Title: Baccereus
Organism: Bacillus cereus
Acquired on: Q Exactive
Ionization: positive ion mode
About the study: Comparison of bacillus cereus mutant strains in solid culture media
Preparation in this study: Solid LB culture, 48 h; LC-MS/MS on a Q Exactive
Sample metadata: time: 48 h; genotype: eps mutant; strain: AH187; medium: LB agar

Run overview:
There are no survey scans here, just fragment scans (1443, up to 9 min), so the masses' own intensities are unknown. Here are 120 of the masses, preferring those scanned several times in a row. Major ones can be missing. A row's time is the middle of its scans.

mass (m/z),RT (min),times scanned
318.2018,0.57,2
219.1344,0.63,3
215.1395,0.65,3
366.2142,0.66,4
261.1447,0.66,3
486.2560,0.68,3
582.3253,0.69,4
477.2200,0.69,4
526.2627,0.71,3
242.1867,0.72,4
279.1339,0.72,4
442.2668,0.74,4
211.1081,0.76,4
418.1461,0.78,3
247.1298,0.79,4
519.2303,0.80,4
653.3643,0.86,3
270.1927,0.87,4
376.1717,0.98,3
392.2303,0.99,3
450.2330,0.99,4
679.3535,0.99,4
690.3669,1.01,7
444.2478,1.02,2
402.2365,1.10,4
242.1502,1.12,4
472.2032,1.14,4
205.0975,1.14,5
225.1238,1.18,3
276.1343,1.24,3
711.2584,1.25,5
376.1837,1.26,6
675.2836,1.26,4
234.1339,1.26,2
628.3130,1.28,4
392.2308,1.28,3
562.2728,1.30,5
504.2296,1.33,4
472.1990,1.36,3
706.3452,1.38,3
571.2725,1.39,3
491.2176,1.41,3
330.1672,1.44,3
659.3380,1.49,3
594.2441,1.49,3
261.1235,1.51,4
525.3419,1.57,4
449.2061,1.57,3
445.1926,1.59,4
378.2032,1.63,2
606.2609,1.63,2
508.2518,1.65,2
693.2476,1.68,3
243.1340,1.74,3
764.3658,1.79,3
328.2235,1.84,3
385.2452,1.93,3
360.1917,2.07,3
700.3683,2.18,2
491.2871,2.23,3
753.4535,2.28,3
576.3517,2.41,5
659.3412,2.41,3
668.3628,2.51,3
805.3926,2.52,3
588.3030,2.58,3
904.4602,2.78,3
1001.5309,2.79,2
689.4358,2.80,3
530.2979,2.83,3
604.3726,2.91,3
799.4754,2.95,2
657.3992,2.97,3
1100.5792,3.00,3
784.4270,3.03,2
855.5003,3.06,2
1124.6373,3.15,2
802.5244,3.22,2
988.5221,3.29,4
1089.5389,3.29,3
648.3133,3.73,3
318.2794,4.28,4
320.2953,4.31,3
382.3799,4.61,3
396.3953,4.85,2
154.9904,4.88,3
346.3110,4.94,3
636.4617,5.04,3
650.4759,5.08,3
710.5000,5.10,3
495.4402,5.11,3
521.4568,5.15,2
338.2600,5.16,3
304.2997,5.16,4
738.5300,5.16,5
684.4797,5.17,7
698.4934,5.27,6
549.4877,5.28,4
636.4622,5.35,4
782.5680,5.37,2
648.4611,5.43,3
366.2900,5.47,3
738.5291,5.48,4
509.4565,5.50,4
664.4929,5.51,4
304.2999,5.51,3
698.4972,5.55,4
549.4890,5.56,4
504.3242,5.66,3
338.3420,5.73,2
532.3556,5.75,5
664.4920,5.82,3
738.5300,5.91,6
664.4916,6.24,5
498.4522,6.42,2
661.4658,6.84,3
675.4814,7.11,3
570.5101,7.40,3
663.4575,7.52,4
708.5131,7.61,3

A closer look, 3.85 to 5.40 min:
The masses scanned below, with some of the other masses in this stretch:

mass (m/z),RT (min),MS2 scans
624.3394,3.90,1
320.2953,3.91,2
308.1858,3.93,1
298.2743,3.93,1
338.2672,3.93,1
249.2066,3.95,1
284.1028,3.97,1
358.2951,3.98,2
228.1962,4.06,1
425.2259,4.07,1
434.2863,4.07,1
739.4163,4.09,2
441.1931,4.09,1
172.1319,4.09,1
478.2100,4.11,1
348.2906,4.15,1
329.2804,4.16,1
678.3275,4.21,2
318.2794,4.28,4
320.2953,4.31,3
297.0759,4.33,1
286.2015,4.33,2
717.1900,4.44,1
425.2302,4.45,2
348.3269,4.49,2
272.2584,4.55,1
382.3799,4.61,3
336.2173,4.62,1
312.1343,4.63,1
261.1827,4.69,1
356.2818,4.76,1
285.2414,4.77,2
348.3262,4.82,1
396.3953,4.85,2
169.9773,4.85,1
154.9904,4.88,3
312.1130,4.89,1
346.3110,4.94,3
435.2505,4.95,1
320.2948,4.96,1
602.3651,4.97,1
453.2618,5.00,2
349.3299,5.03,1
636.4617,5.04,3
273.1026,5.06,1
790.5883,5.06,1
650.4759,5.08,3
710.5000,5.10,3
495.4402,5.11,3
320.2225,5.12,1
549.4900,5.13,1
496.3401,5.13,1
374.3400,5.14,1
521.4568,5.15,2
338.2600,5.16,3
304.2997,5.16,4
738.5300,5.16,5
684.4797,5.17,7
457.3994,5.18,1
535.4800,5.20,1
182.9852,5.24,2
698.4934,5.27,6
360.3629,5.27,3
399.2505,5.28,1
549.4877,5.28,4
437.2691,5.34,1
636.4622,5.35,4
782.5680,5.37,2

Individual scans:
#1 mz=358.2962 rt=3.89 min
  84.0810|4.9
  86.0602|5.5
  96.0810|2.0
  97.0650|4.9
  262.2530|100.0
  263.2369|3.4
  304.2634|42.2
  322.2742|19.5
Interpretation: Ion formula C20H40NO4+; adduct and structure open.
Fragment ions: m/z 322.2742 C20H36NO2+ (loss of 2 H2O); m/z 304.2634 C20H34NO+ (loss of 3 H2O); m/z 262.2530 C18H32N+; m/z 97.0650 C6H9O+; m/z 86.0602 C4H8NO+; m/z 84.0810 C5H10N+

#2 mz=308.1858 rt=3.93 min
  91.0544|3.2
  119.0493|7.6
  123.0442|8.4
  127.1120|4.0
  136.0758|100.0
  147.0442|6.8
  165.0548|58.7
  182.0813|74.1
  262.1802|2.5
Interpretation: [M+H]+ of Tyr-C8:0 (C17H25NO4); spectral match. CCCCCCCC(=O)NC(Cc1ccc(O)cc1)C(=O)O. (Carboxylic acids and derivatives).
Fragment ions: m/z 262.1802 C16H24NO2+ (loss of CH2O2); m/z 182.0813 C9H12NO3+ (*NC(Cc1ccc(O)cc1)C(=O)O); m/z 165.0548 C9H9O3+ (*C(Cc1ccc(O)cc1)C(=O)O); m/z 147.0442 C9H7O2+; m/z 136.0758 C8H10NO+ tyrosine immonium; m/z 127.1120 C8H15O+ (*C(=O)CCCCCCC); m/z 123.0442 C7H7O2+; m/z 119.0493 C8H7O+; m/z 91.0544 C7H7+ benzyl/tropylium

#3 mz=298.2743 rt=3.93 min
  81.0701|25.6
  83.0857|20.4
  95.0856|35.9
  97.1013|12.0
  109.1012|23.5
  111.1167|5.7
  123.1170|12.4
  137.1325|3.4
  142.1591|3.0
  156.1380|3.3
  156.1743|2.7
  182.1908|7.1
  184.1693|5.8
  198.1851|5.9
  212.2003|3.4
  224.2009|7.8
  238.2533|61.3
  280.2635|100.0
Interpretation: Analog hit: N-(10-hydroxy-10-methylundecyl)acetamide | CC(=O)NCCCCCCCCCC(C)(C)O | [M+H]+ | delta +54.0470 | +C4H6. Ion C18H36NO2+, neutral C18H35NO2. The formula is firmer than the structure.
Fragment ions: m/z 280.2635 C18H34NO+ (loss of H2O); m/z 238.2533 C16H32N+ (loss of C2H4O2); m/z 224.2009 C14H26NO+ (loss of C4H10O); m/z 184.1693 C11H22NO+; m/z 182.1908 C12H24N+; m/z 156.1380 C9H18NO+; m/z 142.1591 C9H20N+; m/z 137.1325 C10H17+; m/z 123.1170 C9H15+; m/z 111.1167 C8H15+; m/z 109.1012 C8H13+; m/z 97.1013 C7H13+; m/z 95.0856 C7H11+; m/z 83.0857 C6H11+

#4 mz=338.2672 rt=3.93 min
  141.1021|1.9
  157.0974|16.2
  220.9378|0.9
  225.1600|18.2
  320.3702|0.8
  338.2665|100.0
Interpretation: Unknown.

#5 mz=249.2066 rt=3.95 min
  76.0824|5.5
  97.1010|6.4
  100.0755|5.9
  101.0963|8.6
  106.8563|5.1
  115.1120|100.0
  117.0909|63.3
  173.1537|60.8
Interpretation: C13H29O4+; most likely C13H28O4 as [M+H]+. No structure assigned. Class: Organooxygen compounds.
Fragment ions: m/z 173.1537 C10H21O2+ (loss of C3H8O2); m/z 117.0909 C6H13O2+; m/z 115.1120 C7H15O+; m/z 101.0963 C6H13O+; m/z 97.1010 C7H13+

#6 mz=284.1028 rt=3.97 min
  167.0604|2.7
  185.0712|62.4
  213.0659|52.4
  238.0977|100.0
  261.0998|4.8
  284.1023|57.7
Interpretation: C15H14N3O3+; most likely C15H13N3O3 as [M+H]+. No structure assigned.
Fragment ions: m/z 284.1023 C15H14N3O3+ precursor; m/z 238.0977 C14H12N3O+ (loss of CH2O2); m/z 213.0659 C12H9N2O2+ (loss of C3H5NO); m/z 185.0712 C11H9N2O+ (loss of C4H5NO2)
Possible structures for C15H13N3O3 [M+H]+ (probability): 2-(9H-pyrido[3,4-b]indole-3-carbonylamino)propanoic acid, CC(NC(=O)c1cc2c(cn1)[nH]c1ccccc12)C(=O)O: 0.29; CC(NC(=O)c1nccc2c1[nH]c1ccccc12)C(=O)O (in silico): 0.15; none of these: 0.56

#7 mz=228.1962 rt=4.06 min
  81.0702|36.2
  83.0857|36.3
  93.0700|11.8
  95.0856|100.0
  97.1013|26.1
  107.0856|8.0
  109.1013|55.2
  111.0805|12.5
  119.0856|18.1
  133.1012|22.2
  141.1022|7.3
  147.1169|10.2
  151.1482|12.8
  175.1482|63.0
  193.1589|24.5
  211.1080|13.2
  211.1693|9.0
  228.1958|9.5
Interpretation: Ion formula C13H26NO2+; adduct and structure open. Class: Fatty Acyls.
Fragment ions: m/z 228.1958 C13H26NO2+ precursor; m/z 211.1693 C13H23O2+ (loss of NH3); m/z 193.1589 C13H21O+ (loss of H2O + NH3); m/z 175.1482 C13H19+ (loss of 2 H2O + NH3); m/z 151.1482 C11H19+ (loss of C2H7NO2); m/z 147.1169 C11H15+; m/z 133.1012 C10H13+; m/z 119.0856 C9H11+; m/z 111.0805 C7H11O+; m/z 109.1013 C8H13+; m/z 107.0856 C8H11+; m/z 97.1013 C7H13+; m/z 95.0856 C7H11+; m/z 93.0700 C7H9+; m/z 83.0857 C6H11+; m/z 81.0702 C6H9+

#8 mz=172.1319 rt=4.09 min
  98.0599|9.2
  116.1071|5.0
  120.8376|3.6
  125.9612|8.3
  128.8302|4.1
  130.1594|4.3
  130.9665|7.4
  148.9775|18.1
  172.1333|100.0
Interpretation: Low-mass fragments fit 116.1071 C6H14NO+, 98.0599 C5H8NO+.

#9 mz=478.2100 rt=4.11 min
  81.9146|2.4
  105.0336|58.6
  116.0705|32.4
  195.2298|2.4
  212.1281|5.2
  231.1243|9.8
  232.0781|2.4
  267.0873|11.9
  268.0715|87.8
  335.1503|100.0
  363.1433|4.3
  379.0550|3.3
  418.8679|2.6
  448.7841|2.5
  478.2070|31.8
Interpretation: Tentative composition C25H28N5O5+. Class: Carboxylic acids and derivatives.
Fragment ions: m/z 478.2070 C25H28N5O5+ precursor; m/z 335.1503 C19H19N4O2+; m/z 268.0715 C14H10N3O3+; m/z 267.0873 C14H11N4O2+; m/z 231.1243 C12H15N4O+; m/z 212.1281 C11H18NO3+; m/z 116.0705 C5H10NO2+; m/z 105.0336 C7H5O+

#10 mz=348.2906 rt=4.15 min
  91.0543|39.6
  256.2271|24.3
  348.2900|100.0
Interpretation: C22H38NO2+; most likely C22H38NO2 as [M]+. No structure assigned. Class: Benzene and substituted derivatives.
Fragment ions: m/z 348.2900 C22H38NO2+ precursor; m/z 256.2271 C15H30NO2+ (loss of C7H8); m/z 91.0543 C7H7+
Possible structures for C22H38NO2 [M]+ (probability): C[N+](C)(CCCCCCCCCCCCC(=O)O)Cc1ccccc1 (in silico): 0.16; Benzyl-(1-methoxycarbonyl-undecyl)-dimethyl-ammonium, CCCCCCCCCCC(C(=O)OC)[N+](C)(C)Cc1ccccc1: 0.07; none of these: 0.77

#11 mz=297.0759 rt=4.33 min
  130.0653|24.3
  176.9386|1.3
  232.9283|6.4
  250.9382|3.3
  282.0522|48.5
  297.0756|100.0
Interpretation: Tentative composition C17H13O5+.
Fragment ions: m/z 297.0756 C17H13O5+ precursor; m/z 282.0522 C16H10O5+•

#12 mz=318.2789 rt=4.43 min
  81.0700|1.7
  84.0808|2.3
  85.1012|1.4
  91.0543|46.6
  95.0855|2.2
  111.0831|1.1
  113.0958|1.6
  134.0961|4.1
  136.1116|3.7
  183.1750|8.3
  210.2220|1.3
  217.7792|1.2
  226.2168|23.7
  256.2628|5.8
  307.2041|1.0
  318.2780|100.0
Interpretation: C21H36NO+; most likely C21H36NO as [M]+. No structure assigned. Class: Benzene and substituted derivatives.
Fragment ions: m/z 318.2780 C21H36NO+ precursor; m/z 226.2168 C14H28NO+ (loss of C7H8); m/z 183.1750 C12H23O+; m/z 136.1116 C9H14N+; m/z 134.0961 C9H12N+; m/z 95.0855 C7H11+; m/z 91.0543 C7H7+; m/z 84.0808 C5H10N+
Possible structures for C21H36NO [M]+ (probability): CCCCCCC(=O)CCCCC[N+](C)(C)Cc1ccccc1 (in silico): 0.18; none of these: 0.82

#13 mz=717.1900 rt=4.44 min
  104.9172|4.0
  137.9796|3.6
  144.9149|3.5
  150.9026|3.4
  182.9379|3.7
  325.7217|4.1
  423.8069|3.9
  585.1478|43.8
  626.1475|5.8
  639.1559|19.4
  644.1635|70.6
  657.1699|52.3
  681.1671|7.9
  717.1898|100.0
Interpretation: Losses from the precursor: 2 H2O to 681.1671, C2H4O2 to 657.1699, C5H8O4 to 585.1478.

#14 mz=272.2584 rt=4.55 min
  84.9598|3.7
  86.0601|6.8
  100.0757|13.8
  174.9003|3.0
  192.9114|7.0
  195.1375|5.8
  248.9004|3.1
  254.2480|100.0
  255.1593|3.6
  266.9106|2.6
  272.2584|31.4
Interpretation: C16H34NO2+; most likely C16H33NO2 as [M+H]+. No structure assigned.
Fragment ions: m/z 272.2584 C16H34NO2+ precursor; m/z 254.2480 C16H32NO+ (loss of H2O); m/z 100.0757 C5H10NO+; m/z 86.0601 C4H8NO+
Possible structures for C16H33NO2 [M+H]+ (probability): CCCCCCCCCCCCN1CCOC(O)C1 (in silico): 0.11; none of these: 0.89

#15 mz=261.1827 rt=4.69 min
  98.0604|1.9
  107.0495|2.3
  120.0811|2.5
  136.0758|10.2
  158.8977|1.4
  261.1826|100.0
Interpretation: Low-mass fragments fit 98.0604 C5H8NO+.

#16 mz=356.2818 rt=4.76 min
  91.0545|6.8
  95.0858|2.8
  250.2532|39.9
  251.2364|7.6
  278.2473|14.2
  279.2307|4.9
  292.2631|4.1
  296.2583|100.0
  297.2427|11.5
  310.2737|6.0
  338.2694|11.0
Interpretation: Tentative composition C20H38NO4+.
Fragment ions: m/z 338.2694 C20H36NO3+ (loss of H2O); m/z 310.2737 C19H36NO2+ (loss of CH2O2); m/z 297.2427 C18H33O3+ (loss of C2H5NO); m/z 296.2583 C18H34NO2+ (loss of C2H4O2); m/z 292.2631 C19H34NO+ (loss of CH2O2 + H2O); m/z 278.2473 C18H32NO+ (loss of C2H6O3); m/z 251.2364 C17H31O+; m/z 250.2532 C17H32N+; m/z 91.0545 C7H7+

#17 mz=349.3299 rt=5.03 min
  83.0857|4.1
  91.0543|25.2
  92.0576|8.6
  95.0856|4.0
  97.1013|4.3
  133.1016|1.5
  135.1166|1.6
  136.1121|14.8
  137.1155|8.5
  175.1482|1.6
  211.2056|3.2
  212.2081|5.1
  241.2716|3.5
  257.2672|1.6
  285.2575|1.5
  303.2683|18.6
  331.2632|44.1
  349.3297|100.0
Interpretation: Tentative composition C23H42NO+. What was isolated is the M+1 isotope of that ion.

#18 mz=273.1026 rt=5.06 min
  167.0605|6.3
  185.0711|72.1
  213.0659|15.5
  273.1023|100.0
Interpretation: Likely phenyl(9H-pyrido[3,4-b]indol-1-yl)methanone, O=C(c1ccccc1)c1nccc2c1[nH]c1ccccc12 (C18H12N2O, [M+H]+).
Fragment ions: m/z 273.1023 C18H13N2O+ precursor; m/z 185.0711 C11H9N2O+ (loss of C7H4); m/z 167.0605 C11H7N2+ (*c1nccc2c1[nH]c1ccccc12)
Possible structures for C18H12N2O [M+H]+ (probability): phenyl(9H-pyrido[3,4-b]indol-1-yl)methanone, O=C(c1ccccc1)c1nccc2c1[nH]c1ccccc12: 0.70; none of these: 0.30

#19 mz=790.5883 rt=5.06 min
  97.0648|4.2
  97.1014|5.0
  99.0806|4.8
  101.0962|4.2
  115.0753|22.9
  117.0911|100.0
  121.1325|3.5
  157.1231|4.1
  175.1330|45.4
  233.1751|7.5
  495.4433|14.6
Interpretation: Likely CC(O)COC(C)COC(C)COC(C)COC(C)COC(C)COC(C)COC(C)COC(C)COC(C)COC(C)COC(C)COC(C)CO (C39H80O14, [M+NH4]+). Class: Organooxygen compounds.
Fragment ions: m/z 233.1751 C12H25O4+; m/z 175.1330 C9H19O3+; m/z 157.1231 C9H17O2+; m/z 117.0911 C6H13O2+; m/z 115.0753 C6H11O2+; m/z 101.0962 C6H13O+; m/z 99.0806 C6H11O+; m/z 97.1014 C7H13+; m/z 97.0648 C6H9O+
Possible structures for C39H80O14 [M+NH4]+ (probability): CC(O)COC(C)COC(C)COC(C)COC(C)COC(C)COC(C)COC(C)COC(C)COC(C)COC(C)COC(C)COC(C)CO: 0.75; none of these: 0.25

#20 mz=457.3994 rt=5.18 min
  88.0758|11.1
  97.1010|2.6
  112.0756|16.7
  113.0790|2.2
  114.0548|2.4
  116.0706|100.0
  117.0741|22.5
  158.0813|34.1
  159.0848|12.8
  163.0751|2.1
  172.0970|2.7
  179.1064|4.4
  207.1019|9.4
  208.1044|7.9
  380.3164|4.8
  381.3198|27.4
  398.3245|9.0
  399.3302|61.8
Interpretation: Ion formula C26H53N2O4+; adduct and structure open. A better scan would help confirm this.
Fragment ions: m/z 380.3164 C23H42NO3+; m/z 207.1019 C12H15O3+; m/z 179.1064 C11H15O2+; m/z 158.0813 C7H12NO3+; m/z 116.0706 C5H10NO2+; m/z 112.0756 C6H10NO+; m/z 88.0758 C4H10NO+

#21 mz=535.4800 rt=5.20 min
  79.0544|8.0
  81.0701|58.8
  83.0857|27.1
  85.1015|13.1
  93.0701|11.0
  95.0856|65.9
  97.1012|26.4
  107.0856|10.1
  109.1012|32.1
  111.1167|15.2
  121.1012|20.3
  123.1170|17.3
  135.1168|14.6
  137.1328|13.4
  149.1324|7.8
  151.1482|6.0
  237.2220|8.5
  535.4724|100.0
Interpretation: Low-mass fragments fit 151.1482 C11H19+, 149.1324 C11H17+, 137.1328 C10H17+, 135.1168 C10H15+, 123.1170 C9H15+, 121.1012 C9H13+, 111.1167 C8H15+, 109.1012 C8H13+, 107.0856 C8H11+, 97.1012 C7H13+, 95.0856 C7H11+, 93.0701 C7H9+, 85.1015 C6H13+, 83.0857 C6H11+, 81.0701 C6H9+, 79.0544 C6H7+.

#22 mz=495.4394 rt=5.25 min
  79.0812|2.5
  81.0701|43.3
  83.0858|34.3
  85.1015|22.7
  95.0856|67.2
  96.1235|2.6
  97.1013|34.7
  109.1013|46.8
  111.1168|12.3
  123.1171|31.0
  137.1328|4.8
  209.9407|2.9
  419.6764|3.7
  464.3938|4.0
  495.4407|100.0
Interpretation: Tentative composition C31H59O4+.
Fragment ions: m/z 495.4407 C31H59O4+ precursor; m/z 137.1328 C10H17+; m/z 123.1171 C9H15+; m/z 111.1168 C8H15+; m/z 109.1013 C8H13+; m/z 97.1013 C7H13+; m/z 95.0856 C7H11+; m/z 85.1015 C6H13+; m/z 83.0858 C6H11+; m/z 81.0701 C6H9+

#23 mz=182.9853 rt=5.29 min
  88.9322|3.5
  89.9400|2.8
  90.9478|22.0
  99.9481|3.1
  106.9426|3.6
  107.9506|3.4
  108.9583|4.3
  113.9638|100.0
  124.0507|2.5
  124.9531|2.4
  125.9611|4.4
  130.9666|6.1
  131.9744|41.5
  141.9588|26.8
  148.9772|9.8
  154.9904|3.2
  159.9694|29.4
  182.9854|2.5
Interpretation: Reads as inorganic or metal-containing ion.

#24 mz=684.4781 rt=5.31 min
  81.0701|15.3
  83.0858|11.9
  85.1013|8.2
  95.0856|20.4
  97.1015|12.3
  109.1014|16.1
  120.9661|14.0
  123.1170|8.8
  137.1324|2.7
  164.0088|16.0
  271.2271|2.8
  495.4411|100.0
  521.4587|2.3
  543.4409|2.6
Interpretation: C34H71NO10P+; most likely C34H67O10P as [M+NH4]+. No structure assigned.
Fragment ions: m/z 495.4411 C31H59O4+; m/z 123.1170 C9H15+; m/z 109.1014 C8H13+; m/z 97.1015 C7H13+; m/z 95.0856 C7H11+; m/z 85.1013 C6H13+; m/z 83.0858 C6H11+; m/z 81.0701 C6H9+

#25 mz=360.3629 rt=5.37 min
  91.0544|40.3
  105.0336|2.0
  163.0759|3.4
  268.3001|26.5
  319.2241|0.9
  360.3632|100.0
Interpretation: Cetalkonium, CCCCCCCCCCCCCCCC[N+](C)(C)Cc1ccccc1 or a close isomer (C25H46N, [M]+). Class: Benzene and substituted derivatives.
Fragment ions: m/z 360.3632 C25H46N+ precursor; m/z 268.3001 C18H38N+ (loss of C7H8); m/z 91.0544 C7H7+
Possible structures for C25H46N [M]+ (probability): Cetalkonium, CCCCCCCCCCCCCCCC[N+](C)(C)Cc1ccccc1: 0.47; none of these: 0.53

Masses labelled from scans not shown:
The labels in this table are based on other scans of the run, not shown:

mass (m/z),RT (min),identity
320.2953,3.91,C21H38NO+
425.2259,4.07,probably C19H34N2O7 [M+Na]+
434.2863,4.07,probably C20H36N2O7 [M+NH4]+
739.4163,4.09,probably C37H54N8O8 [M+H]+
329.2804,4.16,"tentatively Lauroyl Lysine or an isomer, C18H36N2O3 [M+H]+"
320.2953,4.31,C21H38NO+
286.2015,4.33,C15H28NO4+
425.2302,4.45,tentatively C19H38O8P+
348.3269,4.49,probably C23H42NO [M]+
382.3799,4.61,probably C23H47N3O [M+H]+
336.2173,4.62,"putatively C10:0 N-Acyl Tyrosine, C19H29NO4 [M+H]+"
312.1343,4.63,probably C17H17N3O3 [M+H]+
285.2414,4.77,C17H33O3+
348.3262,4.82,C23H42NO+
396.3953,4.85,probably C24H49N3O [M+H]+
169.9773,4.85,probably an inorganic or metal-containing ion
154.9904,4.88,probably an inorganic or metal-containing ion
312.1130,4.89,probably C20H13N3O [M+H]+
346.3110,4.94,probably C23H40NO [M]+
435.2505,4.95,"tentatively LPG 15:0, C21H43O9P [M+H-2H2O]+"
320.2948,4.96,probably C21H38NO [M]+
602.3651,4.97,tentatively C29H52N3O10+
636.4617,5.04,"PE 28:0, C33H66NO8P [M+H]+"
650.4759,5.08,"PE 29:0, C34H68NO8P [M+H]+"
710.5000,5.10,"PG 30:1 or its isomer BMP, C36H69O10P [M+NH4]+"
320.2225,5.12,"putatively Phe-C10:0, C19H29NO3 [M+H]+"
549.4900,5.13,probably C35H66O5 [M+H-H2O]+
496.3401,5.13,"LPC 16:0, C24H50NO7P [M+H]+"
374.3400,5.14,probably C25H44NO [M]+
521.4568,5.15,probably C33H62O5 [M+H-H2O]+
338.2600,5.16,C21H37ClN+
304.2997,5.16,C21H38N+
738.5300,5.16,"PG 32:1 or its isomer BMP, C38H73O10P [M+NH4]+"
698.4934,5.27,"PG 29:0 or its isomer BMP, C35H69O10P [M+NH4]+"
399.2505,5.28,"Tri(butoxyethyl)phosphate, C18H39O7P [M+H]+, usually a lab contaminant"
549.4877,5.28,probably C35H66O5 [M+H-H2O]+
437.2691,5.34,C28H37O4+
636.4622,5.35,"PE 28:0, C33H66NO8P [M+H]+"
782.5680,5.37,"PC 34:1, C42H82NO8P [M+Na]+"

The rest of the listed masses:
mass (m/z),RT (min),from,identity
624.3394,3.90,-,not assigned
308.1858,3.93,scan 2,"putatively Tyr-C8:0, C17H25NO4 [M+H]+"
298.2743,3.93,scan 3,probably C18H35NO2 [M+H]+
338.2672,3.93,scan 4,not assigned
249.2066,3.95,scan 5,probably C13H28O4 [M+H]+
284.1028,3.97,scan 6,probably C15H13N3O3 [M+H]+
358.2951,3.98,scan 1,C20H40NO4+
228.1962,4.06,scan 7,C13H26NO2+
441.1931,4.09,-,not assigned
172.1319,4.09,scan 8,not assigned
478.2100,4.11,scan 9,tentatively C25H28N5O5+
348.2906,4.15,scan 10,probably C22H38NO2 [M]+
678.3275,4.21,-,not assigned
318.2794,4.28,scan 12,probably C21H36NO [M]+
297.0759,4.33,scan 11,tentatively C17H13O5+
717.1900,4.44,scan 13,not assigned
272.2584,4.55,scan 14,probably C16H33NO2 [M+H]+
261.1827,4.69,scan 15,not assigned
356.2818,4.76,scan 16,tentatively C20H38NO4+
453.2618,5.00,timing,probably [M+H-H2O]+ of the molecule that gives 435.2505 (tentatively LPG 15:0)
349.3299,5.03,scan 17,perhaps an isotope peak of C23H42NO+
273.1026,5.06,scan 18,"likely phenyl(9H-pyrido[3,4-b]indol-1-yl)methanone, C18H12N2O [M+H]+"
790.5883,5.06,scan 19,"likely CC(O)COC(C)COC(C)COC(C)COC(C)COC(C)COC(C)COC(C)COC(C)COC(C)COC(C)COC(C)COC(C)CO, C39H80O14 [M+NH4]+, usually a lab contaminant"
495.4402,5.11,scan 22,tentatively C31H59O4+
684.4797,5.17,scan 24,probably C34H67O10P [M+NH4]+
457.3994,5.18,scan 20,probably C26H53N2O4+
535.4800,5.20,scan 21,not assigned
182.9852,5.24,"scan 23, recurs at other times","probably an inorganic or metal-containing ion (perhaps background, or a peak's tail)"
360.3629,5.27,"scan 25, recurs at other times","Cetalkonium or an isomer, C25H46N [M]+, usually a lab contaminant (perhaps background, or a peak's tail)"

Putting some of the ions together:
- At 4.95 min, 2 masses probably come from one molecule, tentatively LPG 15:0 (C21H43O9P): 435.2505 [M+H-2H2O]+ and 453.2618 [M+H-H2O]+.